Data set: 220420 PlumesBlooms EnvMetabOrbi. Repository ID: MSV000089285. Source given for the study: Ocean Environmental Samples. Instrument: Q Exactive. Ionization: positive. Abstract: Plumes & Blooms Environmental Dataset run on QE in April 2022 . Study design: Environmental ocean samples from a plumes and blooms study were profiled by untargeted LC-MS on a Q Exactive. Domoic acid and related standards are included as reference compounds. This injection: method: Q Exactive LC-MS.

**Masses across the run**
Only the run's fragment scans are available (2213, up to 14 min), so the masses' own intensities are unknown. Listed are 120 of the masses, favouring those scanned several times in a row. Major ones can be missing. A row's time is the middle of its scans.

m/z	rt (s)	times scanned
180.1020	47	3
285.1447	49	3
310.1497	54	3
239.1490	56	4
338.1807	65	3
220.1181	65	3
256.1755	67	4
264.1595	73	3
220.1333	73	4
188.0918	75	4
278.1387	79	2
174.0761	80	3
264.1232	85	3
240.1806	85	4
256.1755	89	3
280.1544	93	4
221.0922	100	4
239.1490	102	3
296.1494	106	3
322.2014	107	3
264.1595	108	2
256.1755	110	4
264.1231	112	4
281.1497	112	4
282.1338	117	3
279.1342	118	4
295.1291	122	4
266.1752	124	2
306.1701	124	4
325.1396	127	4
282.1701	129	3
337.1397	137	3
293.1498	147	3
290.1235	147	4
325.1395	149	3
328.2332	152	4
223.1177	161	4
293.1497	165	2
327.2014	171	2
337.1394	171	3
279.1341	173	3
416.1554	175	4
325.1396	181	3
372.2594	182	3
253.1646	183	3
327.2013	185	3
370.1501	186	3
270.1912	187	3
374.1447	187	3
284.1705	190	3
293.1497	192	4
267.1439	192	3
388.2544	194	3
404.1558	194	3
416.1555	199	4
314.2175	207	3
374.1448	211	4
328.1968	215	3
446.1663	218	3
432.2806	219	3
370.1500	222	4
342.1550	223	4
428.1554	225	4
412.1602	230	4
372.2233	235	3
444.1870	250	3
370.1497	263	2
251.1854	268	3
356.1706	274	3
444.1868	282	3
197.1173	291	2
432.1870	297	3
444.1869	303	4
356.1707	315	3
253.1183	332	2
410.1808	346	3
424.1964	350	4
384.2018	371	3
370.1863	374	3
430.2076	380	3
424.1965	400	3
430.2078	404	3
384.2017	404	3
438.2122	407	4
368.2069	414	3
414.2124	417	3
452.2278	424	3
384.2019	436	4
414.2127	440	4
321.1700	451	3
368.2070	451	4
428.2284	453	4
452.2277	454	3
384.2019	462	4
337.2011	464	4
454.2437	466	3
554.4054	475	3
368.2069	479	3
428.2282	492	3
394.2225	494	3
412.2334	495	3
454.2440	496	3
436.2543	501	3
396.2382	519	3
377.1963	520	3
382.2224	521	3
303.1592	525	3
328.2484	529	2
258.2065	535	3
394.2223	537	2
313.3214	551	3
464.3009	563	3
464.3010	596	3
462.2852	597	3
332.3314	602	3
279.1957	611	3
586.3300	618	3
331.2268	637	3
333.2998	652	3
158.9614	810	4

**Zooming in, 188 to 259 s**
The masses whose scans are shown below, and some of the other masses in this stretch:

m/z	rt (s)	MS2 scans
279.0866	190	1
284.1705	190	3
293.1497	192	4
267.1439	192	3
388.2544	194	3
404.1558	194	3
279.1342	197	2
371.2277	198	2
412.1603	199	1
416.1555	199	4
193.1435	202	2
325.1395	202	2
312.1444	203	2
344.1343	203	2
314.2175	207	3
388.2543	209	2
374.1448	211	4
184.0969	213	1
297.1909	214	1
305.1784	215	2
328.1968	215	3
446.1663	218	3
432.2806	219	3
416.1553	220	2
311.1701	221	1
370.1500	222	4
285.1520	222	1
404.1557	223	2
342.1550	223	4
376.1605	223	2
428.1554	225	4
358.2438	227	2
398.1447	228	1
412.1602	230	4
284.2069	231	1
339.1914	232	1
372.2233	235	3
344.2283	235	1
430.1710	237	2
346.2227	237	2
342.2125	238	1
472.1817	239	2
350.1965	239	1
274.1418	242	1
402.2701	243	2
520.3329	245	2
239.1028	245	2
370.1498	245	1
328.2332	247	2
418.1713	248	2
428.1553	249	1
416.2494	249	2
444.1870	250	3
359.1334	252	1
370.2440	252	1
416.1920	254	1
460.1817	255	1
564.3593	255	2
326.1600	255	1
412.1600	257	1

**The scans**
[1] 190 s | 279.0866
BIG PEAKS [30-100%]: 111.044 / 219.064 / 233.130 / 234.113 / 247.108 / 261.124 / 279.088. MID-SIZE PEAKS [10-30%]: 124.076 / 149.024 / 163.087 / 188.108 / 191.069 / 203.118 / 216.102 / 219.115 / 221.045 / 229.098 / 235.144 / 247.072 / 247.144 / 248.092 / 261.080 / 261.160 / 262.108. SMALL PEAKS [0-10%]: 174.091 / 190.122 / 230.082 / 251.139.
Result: Composition C14H15O6+; not identified further. This scan alone may not settle the call.

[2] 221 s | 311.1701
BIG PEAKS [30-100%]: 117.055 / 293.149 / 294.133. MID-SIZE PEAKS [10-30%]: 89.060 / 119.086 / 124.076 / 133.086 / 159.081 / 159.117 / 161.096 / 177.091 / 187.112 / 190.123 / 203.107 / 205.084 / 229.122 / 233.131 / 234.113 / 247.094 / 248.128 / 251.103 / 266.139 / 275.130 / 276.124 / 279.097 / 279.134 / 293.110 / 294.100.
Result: Composition C13H27O8+; not identified further. This scan alone may not settle the call.

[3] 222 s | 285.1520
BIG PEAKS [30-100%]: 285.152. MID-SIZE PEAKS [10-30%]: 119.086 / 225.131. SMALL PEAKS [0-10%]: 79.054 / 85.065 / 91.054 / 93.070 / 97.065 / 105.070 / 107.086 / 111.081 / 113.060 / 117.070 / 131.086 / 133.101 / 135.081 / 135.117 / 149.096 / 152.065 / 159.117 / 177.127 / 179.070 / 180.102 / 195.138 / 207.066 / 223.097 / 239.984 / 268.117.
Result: Tentative composition C15H25O3S+. Confidence 0.85.
Annotated peaks: 285.152 precursor; 225.131 C13H21OS+ (loss of C2H4O2); 195.138 C12H19O2+ (loss of C3H6OS); 179.070 C10H11O3+; 177.127 C12H17O+ (loss of C3H8O2S); 159.117 C12H15+; 152.065 C9H12S+•; 149.096 C10H13O+ (loss of C5H12O2S); 135.117 C10H15+ (loss of C5H10O3S); 135.081 C9H11O+ (loss of C6H14O2S); 133.101 C10H13+ (loss of C5H12O3S); 131.086 C10H11+; 119.086 C9H11+ (loss of C6H14O3S); 117.070 C9H9+; 113.060 C6H9O2+ (loss of C9H16OS); 111.081 C7H11O+ (loss of C8H14O2S); 107.086 C8H11+ (loss of C7H14O3S); 105.070 C8H9+ (loss of C7H16O3S); 97.065 C6H9O+ (loss of C9H16O2S); 93.070 C7H9+ (loss of C8H16O3S); 91.054 C7H7+ (loss of C8H18O3S); 85.065 C5H9O+; 79.054 C6H7+

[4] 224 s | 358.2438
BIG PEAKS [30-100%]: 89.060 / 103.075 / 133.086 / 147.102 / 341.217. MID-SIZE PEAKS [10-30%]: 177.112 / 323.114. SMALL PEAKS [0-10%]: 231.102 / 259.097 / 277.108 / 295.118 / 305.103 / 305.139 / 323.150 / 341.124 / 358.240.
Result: Tentatively COCCOCCOCCOCCOCCOCCOCCO or a related isomer (C15H32O8, [M+NH4]+). Confidence 0.51. Likely class: Organooxygen compounds.
Structure candidates for C15H32O8 [M+NH4]+, most likely first: COCCOCCOCCOCCOCCOCCOCCO 40%; not listed 60%
Annotated peaks: 358.240 precursor; 341.217 C15H33O8+ (loss of NH3); 177.112 C8H17O4+; 147.102 C7H15O3+; 133.086 C6H13O3+; 103.075 C5H11O2+; 89.060 C4H9O2+

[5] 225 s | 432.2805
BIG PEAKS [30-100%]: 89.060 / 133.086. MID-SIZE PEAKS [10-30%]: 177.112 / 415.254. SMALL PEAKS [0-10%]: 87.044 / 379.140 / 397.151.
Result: Likely Nonaethylene glycol, OCCOCCOCCOCCOCCOCCOCCOCCOCCO (C18H38O10, [M+NH4]+). Confidence 0.85. Likely class: Organooxygen compounds.
Structure candidates for C18H38O10 [M+NH4]+, most likely first: Nonaethylene glycol, OCCOCCOCCOCCOCCOCCOCCOCCOCCO 85%; not listed 15%
Annotated peaks: 415.254 C18H39O10+ (loss of NH3); 177.112 C8H17O4+; 133.086 C6H13O3+; 89.060 C4H9O2+; 87.044 C4H7O2+

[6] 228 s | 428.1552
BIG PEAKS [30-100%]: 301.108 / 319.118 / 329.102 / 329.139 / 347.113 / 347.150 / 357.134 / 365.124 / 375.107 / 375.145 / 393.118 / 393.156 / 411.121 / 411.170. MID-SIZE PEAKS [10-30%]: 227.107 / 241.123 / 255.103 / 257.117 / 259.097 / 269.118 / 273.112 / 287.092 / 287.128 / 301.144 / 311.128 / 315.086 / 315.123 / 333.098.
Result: Ion C19H26NO10+, likely [M+NH4]+ of C19H22O10; structure open. Confidence 0.90.
Annotated peaks: 393.118 C19H21O9+ (loss of H2O + NH3); 375.107 C19H19O8+ (loss of 2 H2O + NH3); 365.124 C18H21O8+ (loss of CH5NO2); 347.113 C18H19O7+; 333.098 C17H17O7+; 329.102 C18H17O6+; 319.118 C17H19O6+ (loss of C2H7NO4); 315.123 C18H19O5+; 315.086 C17H15O6+; 301.144 C18H21O4+ (loss of CH5NO6); 301.108 C17H17O5+; 287.128 C17H19O4+ (loss of C2H7NO6); 287.092 C16H15O5+; 273.112 C16H17O4+ (loss of C3H9NO6); 269.118 C17H17O3+; 259.097 C15H15O4+ (loss of C4H11NO6); 257.117 C16H17O3+ (loss of C3H9NO7); 255.103 C16H15O3+; 241.123 C16H17O2+ (loss of C3H9NO8); 227.107 C15H15O2+

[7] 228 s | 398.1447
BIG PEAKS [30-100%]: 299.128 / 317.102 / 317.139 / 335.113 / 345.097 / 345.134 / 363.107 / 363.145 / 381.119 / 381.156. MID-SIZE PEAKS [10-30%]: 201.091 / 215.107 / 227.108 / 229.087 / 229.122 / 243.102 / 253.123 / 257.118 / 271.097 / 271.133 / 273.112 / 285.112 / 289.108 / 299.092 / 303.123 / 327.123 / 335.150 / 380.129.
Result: Composition C18H24NO9+; not identified further. Confidence 0.95.
Annotated peaks: 381.119 C18H21O9+ (loss of NH3); 363.107 C18H19O8+ (loss of H2O + NH3); 345.097 C18H17O7+ (loss of 2 H2O + NH3); 335.113 C17H19O7+ (loss of CH5NO2); 317.102 C17H17O6+; 303.123 C17H19O5+ (loss of CH5NO4); 299.092 C17H15O5+; 289.108 C16H17O5+ (loss of C2H7NO4); 285.112 C17H17O4+; 273.112 C16H17O4+ (loss of C2H7NO5); 271.133 C17H19O3+ (loss of CH5NO6); 271.097 C16H15O4+; 257.118 C16H17O3+ (loss of C2H7NO6); 253.123 C17H17O2+; 243.102 C15H15O3+ (loss of C3H9NO6); 229.122 C15H17O2+ (loss of C3H7NO7); 229.087 C14H13O3+ (loss of C4H11NO6); 227.108 C15H15O2+ (loss of C3H9NO7); 215.107 C14H15O2+ (loss of C4H9NO7); 201.091 C13H13O2+ (loss of C5H11NO7)

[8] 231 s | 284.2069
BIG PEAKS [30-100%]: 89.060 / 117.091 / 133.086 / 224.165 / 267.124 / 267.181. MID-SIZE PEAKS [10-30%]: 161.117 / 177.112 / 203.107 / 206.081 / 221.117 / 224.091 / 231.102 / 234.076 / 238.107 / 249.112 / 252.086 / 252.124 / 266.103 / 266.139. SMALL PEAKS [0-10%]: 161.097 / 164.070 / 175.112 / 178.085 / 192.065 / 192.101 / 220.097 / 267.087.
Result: Tentatively 3,6,9,12,15-Pentaoxaheptadecan-1-ol, CCOCCOCCOCCOCCOCCO or a related isomer (C12H26O6, [M+NH4]+). Confidence 0.50. Likely class: Organooxygen compounds.
Structure candidates for C12H26O6 [M+NH4]+, most likely first: 3,6,9,12,15-Pentaoxaheptadecan-1-ol, CCOCCOCCOCCOCCOCCO 34%; not listed 66%
Annotated peaks: 267.181 C12H27O6+ (loss of NH3); 133.086 C6H13O3+; 117.091 C6H13O2+; 89.060 C4H9O2+

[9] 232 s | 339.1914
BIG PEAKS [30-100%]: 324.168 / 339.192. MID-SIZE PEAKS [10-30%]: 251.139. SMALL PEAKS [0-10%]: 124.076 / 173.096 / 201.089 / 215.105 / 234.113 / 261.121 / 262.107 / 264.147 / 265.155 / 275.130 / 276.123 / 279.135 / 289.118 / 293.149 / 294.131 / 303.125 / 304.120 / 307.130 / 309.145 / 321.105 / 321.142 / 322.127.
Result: Tentative composition C17H27N2O5+. This scan alone may not settle the call. Confidence 0.77.
Annotated peaks: 339.192 precursor; 324.168 C16H24N2O5+•; 309.145 C15H21N2O5+ (loss of C2H6); 279.135 C14H19N2O4+ (loss of C3H8O); 276.123 C15H18NO4+; 265.155 C14H21N2O3+ (loss of C3H6O2); 262.107 C14H16NO4+; 251.139 C13H19N2O3+ (loss of C4H8O2); 234.113 C13H16NO3+ (loss of C4H11NO2); 173.096 C12H13O+ (loss of C5H14N2O4); 124.076 C7H10NO+

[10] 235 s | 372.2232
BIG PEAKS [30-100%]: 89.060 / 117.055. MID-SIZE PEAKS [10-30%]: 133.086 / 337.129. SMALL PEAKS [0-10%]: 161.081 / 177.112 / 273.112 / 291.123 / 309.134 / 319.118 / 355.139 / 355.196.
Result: Tentatively COC(=O)COCCOCCOCCOCCOCCOCCO or a related isomer (C15H30O9, [M+NH4]+). Confidence 0.52. Likely class: Carboxylic acids and derivatives.
Structure candidates for C15H30O9 [M+NH4]+, most likely first: COC(=O)COCCOCCOCCOCCOCCOCCO 17%; O=C(O)CCOCCOCCOCCOCCOCCOCCO 4%; not listed 79%
Annotated peaks: 355.196 C15H31O9+ (loss of NH3); 177.112 C8H17O4+ (loss of C7H17NO5); 161.081 C7H13O4+; 133.086 C6H13O3+; 117.055 C5H9O3+; 89.060 C4H9O2+

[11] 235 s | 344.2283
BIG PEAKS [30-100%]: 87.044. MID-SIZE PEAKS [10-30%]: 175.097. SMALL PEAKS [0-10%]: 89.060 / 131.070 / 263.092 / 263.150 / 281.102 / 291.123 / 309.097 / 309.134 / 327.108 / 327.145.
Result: Tentatively heptaethylene glycol, OCCOCCOCCOCCOCCOCCOCCO (C14H30O8, [M+NH4]+). Confidence 0.68.
Structure candidates for C14H30O8 [M+NH4]+, most likely first: heptaethylene glycol, OCCOCCOCCOCCOCCOCCOCCO 68%; not listed 32%
Annotated peaks: 263.150 C12H23O6+; 175.097 C8H15O4+; 131.070 C6H11O3+; 89.060 C4H9O2+; 87.044 C4H7O2+

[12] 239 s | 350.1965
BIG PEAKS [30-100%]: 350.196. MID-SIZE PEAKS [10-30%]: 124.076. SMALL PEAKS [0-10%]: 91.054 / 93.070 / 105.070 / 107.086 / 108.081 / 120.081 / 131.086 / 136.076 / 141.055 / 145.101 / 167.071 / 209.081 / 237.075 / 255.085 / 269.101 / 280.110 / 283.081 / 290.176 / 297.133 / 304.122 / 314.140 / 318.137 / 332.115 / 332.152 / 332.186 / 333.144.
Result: Tentative composition C19H28NO5+. Confidence 0.59.
Annotated peaks: 350.196 precursor; 332.186 C19H26NO4+ (loss of H2O); 290.176 C17H24NO3+ (loss of C2H4O2); 237.075 C12H13O5+ (loss of C7H15N); 209.081 C11H13O4+ (loss of C8H15NO); 167.071 C9H11O3+ (loss of C10H17NO2); 145.101 C11H13+; 141.055 C7H9O3+; 136.076 C8H10NO+; 131.086 C10H11+; 124.076 C7H10NO+; 120.081 C8H10N+; 108.081 C7H10N+; 107.086 C8H11+; 105.070 C8H9+; 93.070 C7H9+; 91.054 C7H7+

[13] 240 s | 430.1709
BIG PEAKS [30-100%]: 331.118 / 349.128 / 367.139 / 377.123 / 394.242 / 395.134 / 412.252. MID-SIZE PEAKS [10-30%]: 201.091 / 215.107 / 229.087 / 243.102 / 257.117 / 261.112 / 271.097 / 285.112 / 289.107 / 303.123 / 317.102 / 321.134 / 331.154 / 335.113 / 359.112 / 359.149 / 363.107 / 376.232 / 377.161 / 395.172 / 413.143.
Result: Ion C19H28NO10+, likely [M+NH4]+ of C19H24O10; structure open. Confidence 0.98.
Annotated peaks: 395.134 C19H23O9+ (loss of H2O + NH3); 377.123 C19H21O8+ (loss of 2 H2O + NH3); 367.139 C18H23O8+ (loss of CH5NO2); 363.107 C18H19O8+; 359.112 C19H19O7+; 349.128 C18H21O7+; 335.113 C17H19O7+; 331.118 C18H19O6+; 321.134 C17H21O6+ (loss of C2H7NO4); 317.102 C17H17O6+; 303.123 C17H19O5+; 289.107 C16H17O5+; 285.112 C17H17O4+; 271.097 C16H15O4+; 261.112 C15H17O4+ (loss of C4H11NO6); 257.117 C16H17O3+; 229.087 C14H13O3+; 215.107 C14H15O2+; 201.091 C13H13O2+

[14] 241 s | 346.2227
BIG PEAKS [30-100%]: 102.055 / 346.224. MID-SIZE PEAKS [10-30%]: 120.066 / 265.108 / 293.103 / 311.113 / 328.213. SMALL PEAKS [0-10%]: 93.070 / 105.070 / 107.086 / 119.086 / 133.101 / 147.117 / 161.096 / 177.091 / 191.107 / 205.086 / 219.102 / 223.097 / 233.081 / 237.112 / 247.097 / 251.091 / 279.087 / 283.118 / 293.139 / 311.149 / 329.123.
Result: Ion C17H32NO6+, likely [M+H]+ of C17H31NO6; structure open. Confidence 0.85.
Structure candidates for C17H31NO6 [M+H]+, most likely first: CC(O)C(NC(=O)CCCCCCCCCCCC(=O)O)C(=O)O 18%; not listed 82%
Annotated peaks: 346.224 precursor; 328.213 C17H30NO5+ (loss of H2O); 177.091 C11H13O2+; 161.096 C11H13O+; 147.117 C11H15+; 133.101 C10H13+; 120.066 C4H10NO3+; 119.086 C9H11+; 107.086 C8H11+; 105.070 C8H9+; 102.055 C4H8NO2+; 93.070 C7H9+

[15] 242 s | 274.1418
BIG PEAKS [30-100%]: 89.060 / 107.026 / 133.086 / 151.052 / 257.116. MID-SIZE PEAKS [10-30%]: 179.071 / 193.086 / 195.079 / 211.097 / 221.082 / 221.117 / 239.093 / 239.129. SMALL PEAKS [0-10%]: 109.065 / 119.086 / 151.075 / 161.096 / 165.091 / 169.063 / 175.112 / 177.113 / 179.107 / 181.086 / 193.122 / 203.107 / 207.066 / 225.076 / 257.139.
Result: Composition C10H25ClNO5+; not identified further. Confidence 0.97. Likely class: Organooxygen compounds.
Annotated peaks: 195.079 C8H16ClO3+; 177.113 C8H17O4+; 169.063 C6H14ClO3+ (loss of C4H11NO2); 133.086 C6H13O3+; 119.086 C9H11+; 109.065 C7H9O+; 107.026 C4H8ClO+; 89.060 C4H9O2+

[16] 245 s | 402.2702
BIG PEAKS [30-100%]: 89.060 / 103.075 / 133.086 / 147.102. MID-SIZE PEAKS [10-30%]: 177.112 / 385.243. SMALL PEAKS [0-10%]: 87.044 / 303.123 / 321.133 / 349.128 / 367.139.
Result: Tentatively COCCOCCOCCOCCOCCOCCOCCOCCO or a related isomer (C17H36O9, [M+NH4]+). Confidence 0.52.
Structure candidates for C17H36O9 [M+NH4]+, most likely first: COCCOCCOCCOCCOCCOCCOCCOCCO 35%; not listed 65%
Annotated peaks: 385.243 C17H37O9+ (loss of NH3); 177.112 C8H17O4+; 147.102 C7H15O3+; 133.086 C6H13O3+; 103.075 C5H11O2+; 89.060 C4H9O2+; 87.044 C4H7O2+

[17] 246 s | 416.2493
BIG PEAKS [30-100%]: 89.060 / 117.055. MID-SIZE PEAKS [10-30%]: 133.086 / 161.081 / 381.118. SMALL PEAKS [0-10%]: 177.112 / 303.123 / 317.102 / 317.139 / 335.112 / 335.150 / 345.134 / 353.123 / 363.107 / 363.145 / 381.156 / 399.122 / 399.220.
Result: Tentatively COC(=O)COCCOCCOCCOCCOCCOCCOCCO or a related isomer (C17H34O10, [M+NH4]+). Confidence 0.52. Likely class: Carboxylic acids and derivatives.
Structure candidates for C17H34O10 [M+NH4]+, most likely first: COC(=O)COCCOCCOCCOCCOCCOCCOCCO 38%; not listed 62%
Annotated peaks: 177.112 C8H17O4+; 161.081 C7H13O4+; 133.086 C6H13O3+; 117.055 C5H9O3+; 89.060 C4H9O2+

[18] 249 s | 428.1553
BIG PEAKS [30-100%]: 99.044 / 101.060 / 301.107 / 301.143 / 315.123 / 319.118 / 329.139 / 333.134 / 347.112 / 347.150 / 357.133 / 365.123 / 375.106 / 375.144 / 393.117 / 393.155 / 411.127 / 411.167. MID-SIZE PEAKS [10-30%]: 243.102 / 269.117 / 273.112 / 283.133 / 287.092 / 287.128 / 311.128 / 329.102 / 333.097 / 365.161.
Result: Ion C19H26NO10+, likely [M+NH4]+ of C19H22O10; structure open. Confidence 0.96.
Annotated peaks: 393.117 C19H21O9+ (loss of H2O + NH3); 365.123 C18H21O8+ (loss of CH5NO2); 347.112 C18H19O7+; 333.134 C18H21O6+ (loss of CH5NO4); 333.097 C17H17O7+; 329.102 C18H17O6+; 319.118 C17H19O6+ (loss of C2H7NO4); 315.123 C18H19O5+; 301.143 C18H21O4+ (loss of CH5NO6); 301.107 C17H17O5+; 287.128 C17H19O4+ (loss of C2H7NO6); 287.092 C16H15O5+; 283.133 C18H19O3+; 273.112 C16H17O4+ (loss of C3H9NO6); 269.117 C17H17O3+; 243.102 C15H15O3+ (loss of C4H11NO7); 101.060 C5H9O2+; 99.044 C5H7O2+

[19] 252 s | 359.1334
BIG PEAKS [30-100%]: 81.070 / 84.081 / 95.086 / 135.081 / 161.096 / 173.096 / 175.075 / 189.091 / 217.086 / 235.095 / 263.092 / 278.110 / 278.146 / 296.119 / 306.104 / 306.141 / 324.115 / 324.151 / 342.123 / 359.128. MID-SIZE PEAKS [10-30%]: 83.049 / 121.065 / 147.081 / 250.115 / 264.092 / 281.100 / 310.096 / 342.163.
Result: Low-mass fragments fit 135.081 C9H11O+, 121.065 C8H9O+, 95.086 C7H11+, 84.081 C5H10N+, 83.049 C5H7O+, 81.070 C6H9+.

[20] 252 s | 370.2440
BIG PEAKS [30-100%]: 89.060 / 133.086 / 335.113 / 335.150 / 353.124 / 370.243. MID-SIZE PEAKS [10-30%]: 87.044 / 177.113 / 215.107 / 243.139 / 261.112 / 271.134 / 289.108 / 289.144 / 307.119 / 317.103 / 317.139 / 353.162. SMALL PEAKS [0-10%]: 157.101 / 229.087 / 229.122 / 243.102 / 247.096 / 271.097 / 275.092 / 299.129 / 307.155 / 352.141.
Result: Ion C16H36NO8+, likely [M+NH4]+ of C16H32O8; structure open. Much of the strong signal is not assigned to this ion.

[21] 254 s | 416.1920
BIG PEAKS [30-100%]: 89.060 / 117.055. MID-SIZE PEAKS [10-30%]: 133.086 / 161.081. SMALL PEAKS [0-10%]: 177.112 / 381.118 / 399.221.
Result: Tentative composition C19H30NO9+. Confidence 0.56.
Structure candidates for C19H26O9 [M+NH4]+, most likely first: COC(=O)COCCOCCOCCOCCOC(=O)C(=O)c1ccccc1 31%; not listed 69%
Annotated peaks: 177.112 C8H17O4+; 161.081 C7H13O4+; 133.086 C6H13O3+; 117.055 C5H9O3+; 89.060 C4H9O2+

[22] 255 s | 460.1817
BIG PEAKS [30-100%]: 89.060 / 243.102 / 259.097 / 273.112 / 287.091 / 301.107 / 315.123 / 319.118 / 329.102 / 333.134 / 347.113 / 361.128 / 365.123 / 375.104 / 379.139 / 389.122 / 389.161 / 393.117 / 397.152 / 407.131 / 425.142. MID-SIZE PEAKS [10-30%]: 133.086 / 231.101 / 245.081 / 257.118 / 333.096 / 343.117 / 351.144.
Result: Ion C20H30NO11+, likely [M+NH4]+ of C20H26O11; structure open. Confidence 0.96.
Annotated peaks: 379.139 C19H23O8+; 365.123 C18H21O8+; 361.128 C19H21O7+; 351.144 C18H23O7+ (loss of C2H7NO4); 347.113 C18H19O7+; 343.117 C19H19O6+; 333.134 C18H21O6+; 333.096 C17H17O7+; 329.102 C18H17O6+; 319.118 C17H19O6+; 315.123 C18H19O5+; 301.107 C17H17O5+; 245.081 C14H13O4+; 243.102 C15H15O3+; 133.086 C6H13O3+; 89.060 C4H9O2+

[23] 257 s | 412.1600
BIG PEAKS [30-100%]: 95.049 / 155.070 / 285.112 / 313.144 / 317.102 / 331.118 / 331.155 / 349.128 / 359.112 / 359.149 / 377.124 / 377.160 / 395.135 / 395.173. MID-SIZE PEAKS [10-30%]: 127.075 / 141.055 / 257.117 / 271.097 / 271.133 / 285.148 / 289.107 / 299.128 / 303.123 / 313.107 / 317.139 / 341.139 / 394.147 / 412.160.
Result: Ion C19H26NO9+, likely [M+NH4]+ of C19H22O9; structure open. Confidence 0.88.
Annotated peaks: 412.160 precursor; 395.135 C19H23O9+ (loss of NH3); 377.124 C19H21O8+ (loss of H2O + NH3); 359.112 C19H19O7+ (loss of 2 H2O + NH3); 349.128 C18H21O7+ (loss of CH5NO2); 331.118 C18H19O6+; 317.139 C18H21O5+ (loss of CH5NO4); 317.102 C17H17O6+; 313.107 C18H17O5+; 303.123 C17H19O5+ (loss of C2H7NO4); 299.128 C18H19O4+; 289.107 C16H17O5+ (loss of C3H9NO4); 285.148 C18H21O3+ (loss of CH5NO6); 285.112 C17H17O4+; 271.133 C17H19O3+ (loss of C2H7NO6); 271.097 C16H15O4+; 257.117 C16H17O3+ (loss of C3H9NO6); 155.070 C8H11O3+; 141.055 C7H9O3+; 127.075 C7H11O2+; 95.049 C6H7O+

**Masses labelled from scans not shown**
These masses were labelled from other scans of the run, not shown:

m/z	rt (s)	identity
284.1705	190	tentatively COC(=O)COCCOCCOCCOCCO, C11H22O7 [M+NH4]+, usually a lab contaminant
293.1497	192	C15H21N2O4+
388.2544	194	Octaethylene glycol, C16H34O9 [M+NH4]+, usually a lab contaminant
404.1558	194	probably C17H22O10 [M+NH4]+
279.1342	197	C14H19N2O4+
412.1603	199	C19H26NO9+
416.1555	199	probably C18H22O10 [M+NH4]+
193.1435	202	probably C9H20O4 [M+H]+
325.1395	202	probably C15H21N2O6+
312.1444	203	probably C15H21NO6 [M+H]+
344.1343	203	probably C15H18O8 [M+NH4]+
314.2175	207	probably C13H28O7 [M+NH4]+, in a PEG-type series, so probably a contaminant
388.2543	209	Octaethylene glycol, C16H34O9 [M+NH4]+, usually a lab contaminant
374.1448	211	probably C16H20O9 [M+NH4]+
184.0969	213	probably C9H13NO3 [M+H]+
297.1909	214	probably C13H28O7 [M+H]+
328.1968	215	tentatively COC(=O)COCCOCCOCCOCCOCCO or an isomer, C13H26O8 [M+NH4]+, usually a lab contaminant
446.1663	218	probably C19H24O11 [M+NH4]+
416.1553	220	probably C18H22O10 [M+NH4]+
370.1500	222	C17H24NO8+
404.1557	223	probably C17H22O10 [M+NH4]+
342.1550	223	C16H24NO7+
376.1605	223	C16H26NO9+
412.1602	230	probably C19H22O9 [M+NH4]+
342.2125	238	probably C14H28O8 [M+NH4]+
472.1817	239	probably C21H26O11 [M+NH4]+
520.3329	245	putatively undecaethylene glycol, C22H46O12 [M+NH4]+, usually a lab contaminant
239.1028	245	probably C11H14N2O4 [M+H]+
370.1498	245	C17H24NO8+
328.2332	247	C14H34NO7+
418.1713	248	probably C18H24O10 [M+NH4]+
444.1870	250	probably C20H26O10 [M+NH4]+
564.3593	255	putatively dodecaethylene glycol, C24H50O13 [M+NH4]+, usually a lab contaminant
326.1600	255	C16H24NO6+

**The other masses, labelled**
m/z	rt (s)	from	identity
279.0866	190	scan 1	probably C14H15O6+
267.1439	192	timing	probably [M+H]+ of the molecule that gives 284.1705 (tentatively COC(=O)COCCOCCOCCOCCO), usually a lab contaminant
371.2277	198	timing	probably [M+H]+ of the molecule that gives 388.2544 (Octaethylene glycol), usually a lab contaminant
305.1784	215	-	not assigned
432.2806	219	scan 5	likely Nonaethylene glycol, C18H38O10 [M+NH4]+, usually a lab contaminant
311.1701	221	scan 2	probably C13H27O8+
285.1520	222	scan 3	tentatively C15H25O3S+
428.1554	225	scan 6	probably C19H22O10 [M+NH4]+
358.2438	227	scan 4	tentatively COCCOCCOCCOCCOCCOCCOCCO or an isomer, C15H32O8 [M+NH4]+, usually a lab contaminant
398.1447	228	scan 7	C18H24NO9+
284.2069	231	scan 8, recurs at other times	tentatively 3,6,9,12,15-Pentaoxaheptadecan-1-ol or an isomer, C12H26O6 [M+NH4]+, usually a lab contaminant (perhaps background, or a peak's tail)
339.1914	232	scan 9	tentatively C17H27N2O5+
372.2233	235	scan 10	tentatively COC(=O)COCCOCCOCCOCCOCCOCCO or an isomer, C15H30O9 [M+NH4]+, usually a lab contaminant
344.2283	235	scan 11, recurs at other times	tentatively heptaethylene glycol, C14H30O8 [M+NH4]+, usually a lab contaminant (perhaps background, or a peak's tail)
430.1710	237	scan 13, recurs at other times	probably C19H24O10 [M+NH4]+ (perhaps background, or a peak's tail)
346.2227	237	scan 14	probably C17H31NO6 [M+H]+
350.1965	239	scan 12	tentatively C19H28NO5+
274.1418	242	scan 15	C10H25ClNO5+, in a PEG-type series, so probably a contaminant
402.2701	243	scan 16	tentatively COCCOCCOCCOCCOCCOCCOCCOCCO or an isomer, C17H36O9 [M+NH4]+, usually a lab contaminant
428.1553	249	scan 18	probably C19H22O10 [M+NH4]+
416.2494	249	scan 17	tentatively COC(=O)COCCOCCOCCOCCOCCOCCOCCO or an isomer, C17H34O10 [M+NH4]+, usually a lab contaminant
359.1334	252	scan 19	not assigned
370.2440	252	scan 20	probably C16H32O8 [M+NH4]+ (the spectrum may be mixed)
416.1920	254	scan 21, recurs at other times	tentatively C19H30NO9+ (perhaps background, or a peak's tail)
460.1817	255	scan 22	probably C20H26O11 [M+NH4]+
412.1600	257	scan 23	probably C19H22O9 [M+NH4]+

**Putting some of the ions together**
- At 190 s, 2 masses probably come from one molecule, tentatively COC(=O)COCCOCCOCCOCCO (C11H22O7), usually a lab contaminant: 284.1705 [M+NH4]+ and 267.1439 [M+H]+.
- At 194 s, 2 masses probably come from one molecule, Octaethylene glycol (C16H34O9), usually a lab contaminant: 388.2544 [M+NH4]+ and 371.2277 [M+H]+.